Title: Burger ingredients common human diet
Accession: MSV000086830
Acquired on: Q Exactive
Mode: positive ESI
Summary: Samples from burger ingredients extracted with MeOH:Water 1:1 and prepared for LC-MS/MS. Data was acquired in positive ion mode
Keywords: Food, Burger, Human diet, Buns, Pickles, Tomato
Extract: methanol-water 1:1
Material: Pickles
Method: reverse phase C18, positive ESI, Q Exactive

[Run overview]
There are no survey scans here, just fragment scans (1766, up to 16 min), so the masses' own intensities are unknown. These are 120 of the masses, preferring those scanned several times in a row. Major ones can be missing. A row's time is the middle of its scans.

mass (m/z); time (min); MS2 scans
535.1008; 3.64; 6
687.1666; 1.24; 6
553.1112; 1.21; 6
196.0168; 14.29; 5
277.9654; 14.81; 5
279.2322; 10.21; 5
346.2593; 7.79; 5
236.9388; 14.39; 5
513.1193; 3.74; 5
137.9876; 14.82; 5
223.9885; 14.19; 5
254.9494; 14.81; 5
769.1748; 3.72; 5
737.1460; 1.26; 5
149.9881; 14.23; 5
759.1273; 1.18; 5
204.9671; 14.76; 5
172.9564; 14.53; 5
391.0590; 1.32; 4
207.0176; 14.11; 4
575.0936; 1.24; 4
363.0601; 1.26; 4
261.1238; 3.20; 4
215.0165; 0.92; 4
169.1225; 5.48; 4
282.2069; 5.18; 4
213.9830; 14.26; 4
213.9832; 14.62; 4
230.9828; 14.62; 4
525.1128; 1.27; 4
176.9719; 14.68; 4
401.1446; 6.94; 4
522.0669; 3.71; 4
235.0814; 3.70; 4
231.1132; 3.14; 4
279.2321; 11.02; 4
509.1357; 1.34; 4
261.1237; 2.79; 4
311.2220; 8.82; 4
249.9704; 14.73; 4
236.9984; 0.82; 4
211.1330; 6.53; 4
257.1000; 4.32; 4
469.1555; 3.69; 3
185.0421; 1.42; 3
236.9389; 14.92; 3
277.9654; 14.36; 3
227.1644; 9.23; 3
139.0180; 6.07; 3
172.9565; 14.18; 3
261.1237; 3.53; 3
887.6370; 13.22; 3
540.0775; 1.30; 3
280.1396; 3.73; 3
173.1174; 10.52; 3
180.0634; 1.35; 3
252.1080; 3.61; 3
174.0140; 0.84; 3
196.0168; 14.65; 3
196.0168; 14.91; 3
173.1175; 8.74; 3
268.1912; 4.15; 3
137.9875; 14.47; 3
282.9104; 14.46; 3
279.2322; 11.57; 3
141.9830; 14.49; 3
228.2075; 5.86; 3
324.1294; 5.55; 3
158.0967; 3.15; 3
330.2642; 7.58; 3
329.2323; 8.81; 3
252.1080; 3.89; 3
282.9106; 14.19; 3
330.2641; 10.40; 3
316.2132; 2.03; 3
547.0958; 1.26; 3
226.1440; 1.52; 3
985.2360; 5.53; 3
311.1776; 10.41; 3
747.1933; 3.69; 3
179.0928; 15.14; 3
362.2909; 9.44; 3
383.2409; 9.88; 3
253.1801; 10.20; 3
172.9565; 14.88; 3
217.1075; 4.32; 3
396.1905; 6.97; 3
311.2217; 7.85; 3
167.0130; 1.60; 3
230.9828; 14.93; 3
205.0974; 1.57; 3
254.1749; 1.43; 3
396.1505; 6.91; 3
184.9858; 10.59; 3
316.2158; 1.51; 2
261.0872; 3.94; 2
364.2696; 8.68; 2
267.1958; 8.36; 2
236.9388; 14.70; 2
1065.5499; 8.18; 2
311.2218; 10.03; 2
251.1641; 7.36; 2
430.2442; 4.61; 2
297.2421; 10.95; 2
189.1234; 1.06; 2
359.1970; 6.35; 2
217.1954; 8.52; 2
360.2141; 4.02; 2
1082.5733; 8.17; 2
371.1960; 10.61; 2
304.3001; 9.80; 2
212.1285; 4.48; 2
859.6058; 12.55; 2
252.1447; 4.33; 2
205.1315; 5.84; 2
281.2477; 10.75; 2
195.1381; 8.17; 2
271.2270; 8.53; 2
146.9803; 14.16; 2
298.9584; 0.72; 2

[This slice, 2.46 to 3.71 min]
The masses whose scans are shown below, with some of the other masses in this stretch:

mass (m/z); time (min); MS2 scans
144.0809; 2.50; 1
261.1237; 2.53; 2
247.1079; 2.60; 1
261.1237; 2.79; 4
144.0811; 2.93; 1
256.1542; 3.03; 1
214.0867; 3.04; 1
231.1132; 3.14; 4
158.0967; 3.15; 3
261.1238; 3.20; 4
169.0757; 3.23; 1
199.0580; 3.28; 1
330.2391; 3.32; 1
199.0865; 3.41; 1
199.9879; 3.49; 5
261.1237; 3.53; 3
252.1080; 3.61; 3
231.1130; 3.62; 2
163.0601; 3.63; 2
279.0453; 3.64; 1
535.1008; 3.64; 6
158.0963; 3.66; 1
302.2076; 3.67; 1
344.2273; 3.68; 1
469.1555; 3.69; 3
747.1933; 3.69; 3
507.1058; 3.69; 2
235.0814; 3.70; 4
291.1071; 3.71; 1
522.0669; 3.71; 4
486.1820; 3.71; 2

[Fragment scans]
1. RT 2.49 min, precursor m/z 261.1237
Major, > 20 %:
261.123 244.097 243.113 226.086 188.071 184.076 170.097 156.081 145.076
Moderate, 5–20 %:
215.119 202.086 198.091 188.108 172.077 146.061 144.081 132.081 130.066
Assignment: Level 4: C14H16N2O3 | [M+H]+.
Peak assignments: 130.066 = C9H8N+ loss of C5H9NO3; 132.081 = C9H10N+ loss of C5H7NO3; 144.081 = C10H10N+ loss of C4H7NO3; 145.076 = C9H9N2+ loss of C5H8O3; 146.061 = C9H8NO+ loss of C5H9NO2; 156.081 = C11H10N+ loss of C3H7NO3; 170.097 = C12H12N+ loss of C2H5NO3; 172.077 = C11H10NO+ loss of C3H7NO2; 184.076 = C12H10NO+ loss of C2H7NO2; 188.071 = C11H10NO2+ loss of C3H7NO; 188.108 = C12H14NO+ loss of C2H3NO2; 198.091 = C13H12NO+ loss of CH5NO2; 202.086 = C12H12NO2+ loss of C2H5NO; 215.119 = C13H15N2O+ loss of CH2O2; 226.086 = C14H12NO2+ loss of H2O + NH3; 243.113 = C14H15N2O2+ loss of H2O; 244.097 = C14H14NO3+ loss of NH3; 261.123 = precursor

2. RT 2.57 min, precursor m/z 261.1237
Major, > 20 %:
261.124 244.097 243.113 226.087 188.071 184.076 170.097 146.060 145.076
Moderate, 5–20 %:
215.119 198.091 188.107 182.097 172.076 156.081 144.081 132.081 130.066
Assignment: Formula only (level 4): C14H16N2O3, [M+H]+.
Peak assignments: 130.066 = C9H8N+ loss of C5H9NO3; 132.081 = C9H10N+ loss of C5H7NO3; 144.081 = C10H10N+ loss of C4H7NO3; 145.076 = C9H9N2+ loss of C5H8O3; 146.060 = C9H8NO+ loss of C5H9NO2; 156.081 = C11H10N+ loss of C3H7NO3; 170.097 = C12H12N+ loss of C2H5NO3; 172.076 = C11H10NO+ loss of C3H7NO2; 182.097 = C13H12N+ loss of CH5NO3; 184.076 = C12H10NO+ loss of C2H7NO2; 188.071 = C11H10NO2+ loss of C3H7NO; 188.107 = C12H14NO+ loss of C2H3NO2; 198.091 = C13H12NO+ loss of CH5NO2; 215.119 = C13H15N2O+ loss of CH2O2; 226.087 = C14H12NO2+ loss of H2O + NH3; 243.113 = C14H15N2O2+ loss of H2O; 244.097 = C14H14NO3+ loss of NH3; 261.124 = precursor

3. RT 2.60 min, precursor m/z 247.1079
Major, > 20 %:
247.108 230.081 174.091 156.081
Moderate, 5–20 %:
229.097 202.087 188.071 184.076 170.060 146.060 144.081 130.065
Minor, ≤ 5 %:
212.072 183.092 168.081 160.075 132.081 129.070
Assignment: Likely formula C13H14N2O3 ([M+H]+, ion C13H15N2O3+). (p = 0.94).
Peak assignments: 130.065 = C9H8N+ loss of C4H7NO3; 132.081 = C9H10N+ loss of C4H5NO3; 144.081 = C10H10N+ loss of C3H5NO3; 146.060 = C9H8NO+ loss of C4H7NO2; 156.081 = C11H10N+ loss of C2H5NO3; 160.075 = C10H10NO+ loss of C3H5NO2; 168.081 = C12H10N+ loss of CH5NO3; 170.060 = C11H8NO+ loss of C2H7NO2; 174.091 = C11H12NO+ loss of C2H3NO2; 184.076 = C12H10NO+ loss of CH5NO2; 188.071 = C11H10NO2+ loss of C2H5NO; 202.087 = C12H12NO2+ loss of CH3NO; 229.097 = C13H13N2O2+ loss of H2O; 230.081 = C13H12NO3+ loss of NH3; 247.108 = precursor
Candidates for C13H14N2O3 [M+H]+, with the chance of each: O=C(O)C1Cc2c([nH]c3ccccc23)C(CO)N1: 43%; 2-amino-5-(1H-indol-3-yl)-4-oxopentanoic acid, NC(CC(=O)Cc1c[nH]c2ccccc12)C(=O)O: 4%; other: 53%

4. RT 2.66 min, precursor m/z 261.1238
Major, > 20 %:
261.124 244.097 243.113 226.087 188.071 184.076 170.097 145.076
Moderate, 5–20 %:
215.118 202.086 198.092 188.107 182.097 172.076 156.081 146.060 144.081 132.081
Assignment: Formula only (level 4): C14H16N2O3, [M+H]+.
Peak assignments: 132.081 = C9H10N+ loss of C5H7NO3; 144.081 = C10H10N+ loss of C4H7NO3; 145.076 = C9H9N2+ loss of C5H8O3; 146.060 = C9H8NO+ loss of C5H9NO2; 156.081 = C11H10N+ loss of C3H7NO3; 170.097 = C12H12N+ loss of C2H5NO3; 172.076 = C11H10NO+ loss of C3H7NO2; 182.097 = C13H12N+ loss of CH5NO3; 184.076 = C12H10NO+ loss of C2H7NO2; 188.071 = C11H10NO2+ loss of C3H7NO; 188.107 = C12H14NO+ loss of C2H3NO2; 198.092 = C13H12NO+ loss of CH5NO2; 202.086 = C12H12NO2+ loss of C2H5NO; 215.118 = C13H15N2O+ loss of CH2O2; 226.087 = C14H12NO2+ loss of H2O + NH3; 243.113 = C14H15N2O2+ loss of H2O; 244.097 = C14H14NO3+ loss of NH3; 261.124 = precursor

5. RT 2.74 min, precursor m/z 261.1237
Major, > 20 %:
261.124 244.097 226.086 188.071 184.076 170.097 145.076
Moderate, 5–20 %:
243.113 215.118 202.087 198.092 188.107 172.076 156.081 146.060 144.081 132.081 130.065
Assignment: Formula C14H16N2O3 ([M+H]+), rings plus double bonds: 8. No structure assigned.
Peak assignments: 130.065 = C9H8N+ loss of C5H9NO3; 132.081 = C9H10N+ loss of C5H7NO3; 144.081 = C10H10N+ loss of C4H7NO3; 145.076 = C9H9N2+ loss of C5H8O3; 146.060 = C9H8NO+ loss of C5H9NO2; 156.081 = C11H10N+ loss of C3H7NO3; 170.097 = C12H12N+ loss of C2H5NO3; 172.076 = C11H10NO+ loss of C3H7NO2; 184.076 = C12H10NO+ loss of C2H7NO2; 188.071 = C11H10NO2+ loss of C3H7NO; 188.107 = C12H14NO+ loss of C2H3NO2; 198.092 = C13H12NO+ loss of CH5NO2; 202.087 = C12H12NO2+ loss of C2H5NO; 215.118 = C13H15N2O+ loss of CH2O2; 226.086 = C14H12NO2+ loss of H2O + NH3; 243.113 = C14H15N2O2+ loss of H2O; 244.097 = C14H14NO3+ loss of NH3; 261.124 = precursor

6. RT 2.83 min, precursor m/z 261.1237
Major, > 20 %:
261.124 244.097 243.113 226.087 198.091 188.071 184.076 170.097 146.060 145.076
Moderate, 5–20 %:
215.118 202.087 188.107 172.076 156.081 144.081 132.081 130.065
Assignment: Formula only (level 4): ion C14H17N2O3+; adduct uncertain.
Peak assignments: 130.065 = C9H8N+ loss of C5H9NO3; 132.081 = C9H10N+ loss of C5H7NO3; 144.081 = C10H10N+ loss of C4H7NO3; 145.076 = C9H9N2+ loss of C5H8O3; 146.060 = C9H8NO+ loss of C5H9NO2; 156.081 = C11H10N+ loss of C3H7NO3; 170.097 = C12H12N+ loss of C2H5NO3; 172.076 = C11H10NO+ loss of C3H7NO2; 184.076 = C12H10NO+ loss of C2H7NO2; 188.071 = C11H10NO2+ loss of C3H7NO; 188.107 = C12H14NO+ loss of C2H3NO2; 198.091 = C13H12NO+ loss of CH5NO2; 202.087 = C12H12NO2+ loss of C2H5NO; 215.118 = C13H15N2O+ loss of CH2O2; 226.087 = C14H12NO2+ loss of H2O + NH3; 243.113 = C14H15N2O2+ loss of H2O; 244.097 = C14H14NO3+ loss of NH3; 261.124 = precursor

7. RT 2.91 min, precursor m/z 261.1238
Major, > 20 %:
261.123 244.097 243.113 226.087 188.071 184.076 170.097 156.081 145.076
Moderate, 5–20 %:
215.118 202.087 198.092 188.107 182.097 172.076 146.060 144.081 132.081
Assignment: C14H17N2O3+ fits the precursor's mass; [M+H]+ of C14H16N2O3. Structure not assigned.
Peak assignments: 132.081 = C9H10N+ loss of C5H7NO3; 144.081 = C10H10N+ loss of C4H7NO3; 145.076 = C9H9N2+ loss of C5H8O3; 146.060 = C9H8NO+ loss of C5H9NO2; 156.081 = C11H10N+ loss of C3H7NO3; 170.097 = C12H12N+ loss of C2H5NO3; 172.076 = C11H10NO+ loss of C3H7NO2; 182.097 = C13H12N+ loss of CH5NO3; 184.076 = C12H10NO+ loss of C2H7NO2; 188.071 = C11H10NO2+ loss of C3H7NO; 188.107 = C12H14NO+ loss of C2H3NO2; 198.092 = C13H12NO+ loss of CH5NO2; 202.087 = C12H12NO2+ loss of C2H5NO; 215.118 = C13H15N2O+ loss of CH2O2; 226.087 = C14H12NO2+ loss of H2O + NH3; 243.113 = C14H15N2O2+ loss of H2O; 244.097 = C14H14NO3+ loss of NH3; 261.123 = precursor

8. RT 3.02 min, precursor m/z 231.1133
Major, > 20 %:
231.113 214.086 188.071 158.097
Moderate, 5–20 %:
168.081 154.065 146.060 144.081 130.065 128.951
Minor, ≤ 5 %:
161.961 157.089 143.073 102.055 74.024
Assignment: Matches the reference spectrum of Tetrahydroharman-3-carboxylic acid. Formula C13H14N2O2, ion [M+H]+, structure CC1NC(C(=O)O)Cc2c1[nH]c1ccccc21. (Alkaloids and derivatives > Harmala alkaloids).
Peak assignments: 74.024 = C2H4NO2+ loss of C11H11N; 102.055 = C4H8NO2+ loss of C9H7N; 130.065 = C9H8N+ indolylmethyl (quinolinium); 144.081 = C10H10N+ loss of C3H5NO2; 146.060 = C9H8NO+ loss of C4H7NO; 154.065 = C11H8N+ loss of C2H7NO2; 158.097 = C11H12N+ loss of C2H3NO2; 168.081 = C12H10N+ loss of CH5NO2; 188.071 = C11H10NO2+ loss of C2H5N; 214.086 = C13H12NO2+ loss of NH3; 231.113 = precursor

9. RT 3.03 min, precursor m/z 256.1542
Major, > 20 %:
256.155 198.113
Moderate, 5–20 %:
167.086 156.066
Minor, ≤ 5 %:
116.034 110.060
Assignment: Candidate ion formulas, none certain: C13H22NO4+ 0.89. If C13H22NO4+: fragment formulas: 198.113 C10H16NO3+, 167.086 C13H11+, 156.066 C7H10NO3+, 110.060 C6H8NO+.

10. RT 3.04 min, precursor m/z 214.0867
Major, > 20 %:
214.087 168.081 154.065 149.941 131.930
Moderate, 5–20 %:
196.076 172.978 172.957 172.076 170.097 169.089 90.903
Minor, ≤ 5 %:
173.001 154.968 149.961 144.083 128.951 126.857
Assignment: Ion formula C13H12NO2+; adduct and structure open. This scan alone may not settle the call. (p = 0.98).
Peak assignments: 154.065 = C11H8N+ loss of C2H4O2; 168.081 = C12H10N+ loss of CH2O2; 170.097 = C12H12N+ loss of CO2; 172.076 = C11H10NO+ loss of C2H2O; 196.076 = C13H10NO+ loss of H2O; 214.087 = precursor

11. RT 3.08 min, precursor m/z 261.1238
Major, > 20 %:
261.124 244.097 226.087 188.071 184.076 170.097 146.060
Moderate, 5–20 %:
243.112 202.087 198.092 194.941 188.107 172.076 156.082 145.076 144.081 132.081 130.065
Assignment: Level 4: C14H16N2O3 | [M+H]+.
Peak assignments: 130.065 = C9H8N+ loss of C5H9NO3; 132.081 = C9H10N+ loss of C5H7NO3; 144.081 = C10H10N+ loss of C4H7NO3; 145.076 = C9H9N2+ loss of C5H8O3; 146.060 = C9H8NO+ loss of C5H9NO2; 156.082 = C11H10N+ loss of C3H7NO3; 170.097 = C12H12N+ loss of C2H5NO3; 172.076 = C11H10NO+ loss of C3H7NO2; 184.076 = C12H10NO+ loss of C2H7NO2; 188.071 = C11H10NO2+ loss of C3H7NO; 188.107 = C12H14NO+ loss of C2H3NO2; 198.092 = C13H12NO+ loss of CH5NO2; 202.087 = C12H12NO2+ loss of C2H5NO; 226.087 = C14H12NO2+ loss of H2O + NH3; 243.112 = C14H15N2O2+ loss of H2O; 244.097 = C14H14NO3+ loss of NH3; 261.124 = precursor

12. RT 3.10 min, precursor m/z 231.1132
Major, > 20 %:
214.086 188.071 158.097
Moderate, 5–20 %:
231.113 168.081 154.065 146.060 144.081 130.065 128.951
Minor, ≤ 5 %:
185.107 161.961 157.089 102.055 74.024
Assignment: [M+H]+ of Tetrahydroharman-3-carboxylic acid (C13H14N2O2); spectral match. C(=O)(O)C1Cc2c([nH]c3ccccc23)C(C)N1. Belongs to Alkaloids and derivatives > Harmala alkaloids.
Peak assignments: 74.024 = C2H4NO2+ loss of C11H11N; 102.055 = C4H8NO2+ loss of C9H7N; 130.065 = C9H8N+ indolylmethyl (quinolinium); 144.081 = C10H10N+ loss of C3H5NO2; 146.060 = C9H8NO+ loss of C4H7NO; 154.065 = C11H8N+ loss of C2H7NO2; 158.097 = C11H12N+ loss of C2H3NO2; 168.081 = C12H10N+ loss of CH5NO2; 185.107 = C12H13N2+ loss of CH2O2; 188.071 = C11H10NO2+ loss of C2H5N; 214.086 = C13H12NO2+ loss of NH3; 231.113 = precursor

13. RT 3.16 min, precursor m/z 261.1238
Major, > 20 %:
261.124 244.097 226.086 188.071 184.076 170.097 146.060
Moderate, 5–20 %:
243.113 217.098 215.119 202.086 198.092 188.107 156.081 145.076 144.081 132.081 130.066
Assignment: Formula only (level 4): C14H16N2O3, [M+H]+.
Peak assignments: 130.066 = C9H8N+ loss of C5H9NO3; 132.081 = C9H10N+ loss of C5H7NO3; 144.081 = C10H10N+ loss of C4H7NO3; 145.076 = C9H9N2+ loss of C5H8O3; 146.060 = C9H8NO+ loss of C5H9NO2; 156.081 = C11H10N+ loss of C3H7NO3; 170.097 = C12H12N+ loss of C2H5NO3; 184.076 = C12H10NO+ loss of C2H7NO2; 188.071 = C11H10NO2+ loss of C3H7NO; 188.107 = C12H14NO+ loss of C2H3NO2; 198.092 = C13H12NO+ loss of CH5NO2; 202.086 = C12H12NO2+ loss of C2H5NO; 215.119 = C13H15N2O+ loss of CH2O2; 217.098 = C12H13N2O2+ loss of C2H4O; 226.086 = C14H12NO2+ loss of H2O + NH3; 243.113 = C14H15N2O2+ loss of H2O; 244.097 = C14H14NO3+ loss of NH3; 261.124 = precursor

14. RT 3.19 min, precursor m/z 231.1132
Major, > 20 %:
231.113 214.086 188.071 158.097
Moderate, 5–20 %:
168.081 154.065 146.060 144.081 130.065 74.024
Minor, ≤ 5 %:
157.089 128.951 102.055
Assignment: Level 2: Tetrahydroharman-3-carboxylic acid | C13H14N2O2 | [M+H]+ | CC1NC(C(=O)O)Cc2c1[nH]c1ccccc21. (Alkaloids and derivatives / Harmala alkaloids).
Peak assignments: 74.024 = C2H4NO2+ loss of C11H11N; 102.055 = C4H8NO2+ loss of C9H7N; 130.065 = C9H8N+ indolylmethyl (quinolinium); 144.081 = C10H10N+ loss of C3H5NO2; 146.060 = C9H8NO+ loss of C4H7NO; 154.065 = C11H8N+ loss of C2H7NO2; 158.097 = C11H12N+ loss of C2H3NO2; 168.081 = C12H10N+ loss of CH5NO2; 188.071 = C11H10NO2+ loss of C2H5N; 214.086 = C13H12NO2+ loss of NH3; 231.113 = precursor

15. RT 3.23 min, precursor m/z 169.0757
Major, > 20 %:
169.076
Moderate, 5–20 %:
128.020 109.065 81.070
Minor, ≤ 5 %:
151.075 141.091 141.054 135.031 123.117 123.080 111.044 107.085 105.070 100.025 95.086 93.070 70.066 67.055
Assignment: Fragments with one fitting formula: 105.070 C8H9+, 67.055 C5H7+.

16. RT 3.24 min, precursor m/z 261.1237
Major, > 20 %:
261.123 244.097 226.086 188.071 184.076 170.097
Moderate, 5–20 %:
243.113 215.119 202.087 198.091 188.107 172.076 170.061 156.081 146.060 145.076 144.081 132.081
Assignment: Ion C14H17N2O3+; neutral C14H16N2O3, RDBE 8; structure open.
Peak assignments: 132.081 = C9H10N+ loss of C5H7NO3; 144.081 = C10H10N+ loss of C4H7NO3; 145.076 = C9H9N2+ loss of C5H8O3; 146.060 = C9H8NO+ loss of C5H9NO2; 156.081 = C11H10N+ loss of C3H7NO3; 170.061 = C11H8NO+ loss of C3H9NO2; 170.097 = C12H12N+ loss of C2H5NO3; 172.076 = C11H10NO+ loss of C3H7NO2; 184.076 = C12H10NO+ loss of C2H7NO2; 188.071 = C11H10NO2+ loss of C3H7NO; 188.107 = C12H14NO+ loss of C2H3NO2; 198.091 = C13H12NO+ loss of CH5NO2; 202.087 = C12H12NO2+ loss of C2H5NO; 215.119 = C13H15N2O+ loss of CH2O2; 226.086 = C14H12NO2+ loss of H2O + NH3; 243.113 = C14H15N2O2+ loss of H2O; 244.097 = C14H14NO3+ loss of NH3; 261.123 = precursor

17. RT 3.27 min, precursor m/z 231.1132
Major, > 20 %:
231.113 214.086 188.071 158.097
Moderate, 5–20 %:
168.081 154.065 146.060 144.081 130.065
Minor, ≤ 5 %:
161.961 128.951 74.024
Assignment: [M+H]+ of Tetrahydroharman-3-carboxylic acid (C13H14N2O2); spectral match. CC1NC(C(=O)O)Cc2c1[nH]c1ccccc21. Class: Harmala alkaloids.
Peak assignments: 74.024 = C2H4NO2+ loss of C11H11N; 130.065 = C9H8N+ indolylmethyl (quinolinium); 144.081 = C10H10N+ loss of C3H5NO2; 146.060 = C9H8NO+ loss of C4H7NO; 154.065 = C11H8N+ loss of C2H7NO2; 158.097 = C11H12N+ loss of C2H3NO2; 168.081 = C12H10N+ loss of CH5NO2; 188.071 = C11H10NO2+ loss of C2H5N; 214.086 = C13H12NO2+ loss of NH3; 231.113 = precursor

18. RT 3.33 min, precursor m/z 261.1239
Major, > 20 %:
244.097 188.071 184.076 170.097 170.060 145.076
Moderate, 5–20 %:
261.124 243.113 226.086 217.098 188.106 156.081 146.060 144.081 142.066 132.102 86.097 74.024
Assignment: Likely formula C14H16N2O3 ([M+H]+, ion C14H17N2O3+). (p = 0.95).
Peak assignments: 74.024 = C2H4NO2+ loss of C12H13NO; 86.097 = C5H12N+ loss of C9H5NO3; 142.066 = C10H8N+ loss of C4H9NO3; 144.081 = C10H10N+ loss of C4H7NO3; 145.076 = C9H9N2+ loss of C5H8O3; 146.060 = C9H8NO+ loss of C5H9NO2; 156.081 = C11H10N+ loss of C3H7NO3; 170.060 = C11H8NO+ loss of C3H9NO2; 170.097 = C12H12N+ loss of C2H5NO3; 184.076 = C12H10NO+ loss of C2H7NO2; 188.071 = C11H10NO2+ loss of C3H7NO; 188.106 = C12H14NO+ loss of C2H3NO2; 217.098 = C12H13N2O2+ loss of C2H4O; 226.086 = C14H12NO2+ loss of H2O + NH3; 243.113 = C14H15N2O2+ loss of H2O; 244.097 = C14H14NO3+ loss of NH3; 261.124 = precursor

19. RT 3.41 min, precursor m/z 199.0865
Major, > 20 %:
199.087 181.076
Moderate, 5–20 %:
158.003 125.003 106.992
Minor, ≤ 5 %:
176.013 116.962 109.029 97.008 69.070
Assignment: Likely formula C12H10N2O ([M+H]+, ion C12H11N2O+). (p = 0.98).
Peak assignments: 181.076 = C12H9N2+ loss of H2O; 199.087 = precursor
Candidates for C12H10N2O [M+H]+, with the chance of each: OCc1nccc2c1[nH]c1ccccc12: 7%; 9H-pyrido[3,4-b]indol-3-ylmethanol, OCc1cc2c(cn1)[nH]c1ccccc12: 5%; 4-Nitrosodiphenylamine, O=Nc1ccc(Nc2ccccc2)cc1: 3%; other: 85%

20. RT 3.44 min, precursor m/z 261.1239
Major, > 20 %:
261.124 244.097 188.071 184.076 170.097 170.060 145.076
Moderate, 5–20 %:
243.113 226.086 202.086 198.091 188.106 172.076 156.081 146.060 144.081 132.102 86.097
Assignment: Likely formula C14H16N2O3 ([M+H]+, ion C14H17N2O3+). (p = 0.96).
Peak assignments: 86.097 = C5H12N+ loss of C9H5NO3; 144.081 = C10H10N+ loss of C4H7NO3; 145.076 = C9H9N2+ loss of C5H8O3; 146.060 = C9H8NO+ loss of C5H9NO2; 156.081 = C11H10N+ loss of C3H7NO3; 170.060 = C11H8NO+ loss of C3H9NO2; 170.097 = C12H12N+ loss of C2H5NO3; 172.076 = C11H10NO+ loss of C3H7NO2; 184.076 = C12H10NO+ loss of C2H7NO2; 188.071 = C11H10NO2+ loss of C3H7NO; 188.106 = C12H14NO+ loss of C2H3NO2; 198.091 = C13H12NO+ loss of CH5NO2; 202.086 = C12H12NO2+ loss of C2H5NO; 226.086 = C14H12NO2+ loss of H2O + NH3; 243.113 = C14H15N2O2+ loss of H2O; 244.097 = C14H14NO3+ loss of NH3; 261.124 = precursor

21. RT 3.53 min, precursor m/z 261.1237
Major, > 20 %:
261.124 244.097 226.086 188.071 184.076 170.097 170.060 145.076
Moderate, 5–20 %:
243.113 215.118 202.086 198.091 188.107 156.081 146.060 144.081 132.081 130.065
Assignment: Ion C14H17N2O3+; neutral C14H16N2O3, RDBE 8; structure open.
Peak assignments: 130.065 = C9H8N+ loss of C5H9NO3; 132.081 = C9H10N+ loss of C5H7NO3; 144.081 = C10H10N+ loss of C4H7NO3; 145.076 = C9H9N2+ loss of C5H8O3; 146.060 = C9H8NO+ loss of C5H9NO2; 156.081 = C11H10N+ loss of C3H7NO3; 170.060 = C11H8NO+ loss of C3H9NO2; 170.097 = C12H12N+ loss of C2H5NO3; 184.076 = C12H10NO+ loss of C2H7NO2; 188.071 = C11H10NO2+ loss of C3H7NO; 188.107 = C12H14NO+ loss of C2H3NO2; 198.091 = C13H12NO+ loss of CH5NO2; 202.086 = C12H12NO2+ loss of C2H5NO; 215.118 = C13H15N2O+ loss of CH2O2; 226.086 = C14H12NO2+ loss of H2O + NH3; 243.113 = C14H15N2O2+ loss of H2O; 244.097 = C14H14NO3+ loss of NH3; 261.124 = precursor

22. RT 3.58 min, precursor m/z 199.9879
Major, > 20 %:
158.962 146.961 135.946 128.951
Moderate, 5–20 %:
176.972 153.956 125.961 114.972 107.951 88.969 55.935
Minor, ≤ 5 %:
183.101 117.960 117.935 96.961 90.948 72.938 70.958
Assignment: Likely inorganic or metal-containing ion. (p = 0.80)

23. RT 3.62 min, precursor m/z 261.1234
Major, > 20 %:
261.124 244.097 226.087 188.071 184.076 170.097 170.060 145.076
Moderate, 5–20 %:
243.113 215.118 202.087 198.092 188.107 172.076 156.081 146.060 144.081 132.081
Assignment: Level 4: C14H17N2O3+.
Peak assignments: 132.081 = C9H10N+ loss of C5H7NO3; 144.081 = C10H10N+ loss of C4H7NO3; 145.076 = C9H9N2+ loss of C5H8O3; 146.060 = C9H8NO+ loss of C5H9NO2; 156.081 = C11H10N+ loss of C3H7NO3; 170.060 = C11H8NO+ loss of C3H9NO2; 170.097 = C12H12N+ loss of C2H5NO3; 172.076 = C11H10NO+ loss of C3H7NO2; 184.076 = C12H10NO+ loss of C2H7NO2; 188.071 = C11H10NO2+ loss of C3H7NO; 188.107 = C12H14NO+ loss of C2H3NO2; 198.092 = C13H12NO+ loss of CH5NO2; 202.087 = C12H12NO2+ loss of C2H5NO; 215.118 = C13H15N2O+ loss of CH2O2; 226.087 = C14H12NO2+ loss of H2O + NH3; 243.113 = C14H15N2O2+ loss of H2O; 244.097 = C14H14NO3+ loss of NH3; 261.124 = precursor

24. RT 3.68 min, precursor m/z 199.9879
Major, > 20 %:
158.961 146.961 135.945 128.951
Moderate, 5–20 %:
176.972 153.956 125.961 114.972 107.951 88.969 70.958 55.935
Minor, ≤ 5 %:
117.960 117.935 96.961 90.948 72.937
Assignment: Likely inorganic or metal-containing ion. (p = 0.80)

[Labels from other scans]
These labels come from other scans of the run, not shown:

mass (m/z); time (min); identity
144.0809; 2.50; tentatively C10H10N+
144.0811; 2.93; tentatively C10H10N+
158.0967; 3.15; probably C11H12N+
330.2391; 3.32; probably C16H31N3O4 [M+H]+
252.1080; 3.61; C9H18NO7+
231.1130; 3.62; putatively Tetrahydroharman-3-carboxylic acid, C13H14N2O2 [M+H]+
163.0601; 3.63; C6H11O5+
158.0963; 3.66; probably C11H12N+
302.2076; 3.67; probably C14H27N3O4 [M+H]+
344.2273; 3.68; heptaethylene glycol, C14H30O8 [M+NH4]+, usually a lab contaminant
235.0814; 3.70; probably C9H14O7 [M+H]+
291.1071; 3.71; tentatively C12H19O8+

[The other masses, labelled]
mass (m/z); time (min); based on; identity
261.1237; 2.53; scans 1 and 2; probably C14H16N2O3 [M+H]+
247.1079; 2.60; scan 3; probably C13H14N2O3 [M+H]+
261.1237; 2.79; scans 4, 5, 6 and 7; probably C14H16N2O3 [M+H]+
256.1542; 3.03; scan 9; unlabelled
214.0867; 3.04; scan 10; probably C13H12NO2+
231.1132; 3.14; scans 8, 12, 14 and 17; putatively Tetrahydroharman-3-carboxylic acid, C13H14N2O2 [M+H]+
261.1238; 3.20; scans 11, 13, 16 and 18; probably C14H16N2O3 [M+H]+
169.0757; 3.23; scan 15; unlabelled
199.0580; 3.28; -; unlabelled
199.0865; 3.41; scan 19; probably C12H10N2O [M+H]+
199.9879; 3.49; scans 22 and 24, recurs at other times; probably an inorganic or metal-containing ion (perhaps background, or a peak's tail)
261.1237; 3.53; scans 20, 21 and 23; probably C14H16N2O3 [M+H]+
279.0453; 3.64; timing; probably [M+2Na-H]+ of the molecule that gives 235.0814 (C9H14O7)
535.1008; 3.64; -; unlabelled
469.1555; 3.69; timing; probably [2M+H]+ of the molecule that gives 235.0814 (C9H14O7)
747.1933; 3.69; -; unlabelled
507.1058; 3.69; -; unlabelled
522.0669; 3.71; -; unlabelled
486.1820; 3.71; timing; probably [2M+NH4]+ of the molecule that gives 235.0814 (C9H14O7)

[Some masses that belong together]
- At 3.70 min, 4 masses probably come from one molecule, C9H14O7: 235.0814 [M+H]+, 279.0453 [M+2Na-H]+, 469.1555 [2M+H]+ and 486.1820 [2M+NH4]+.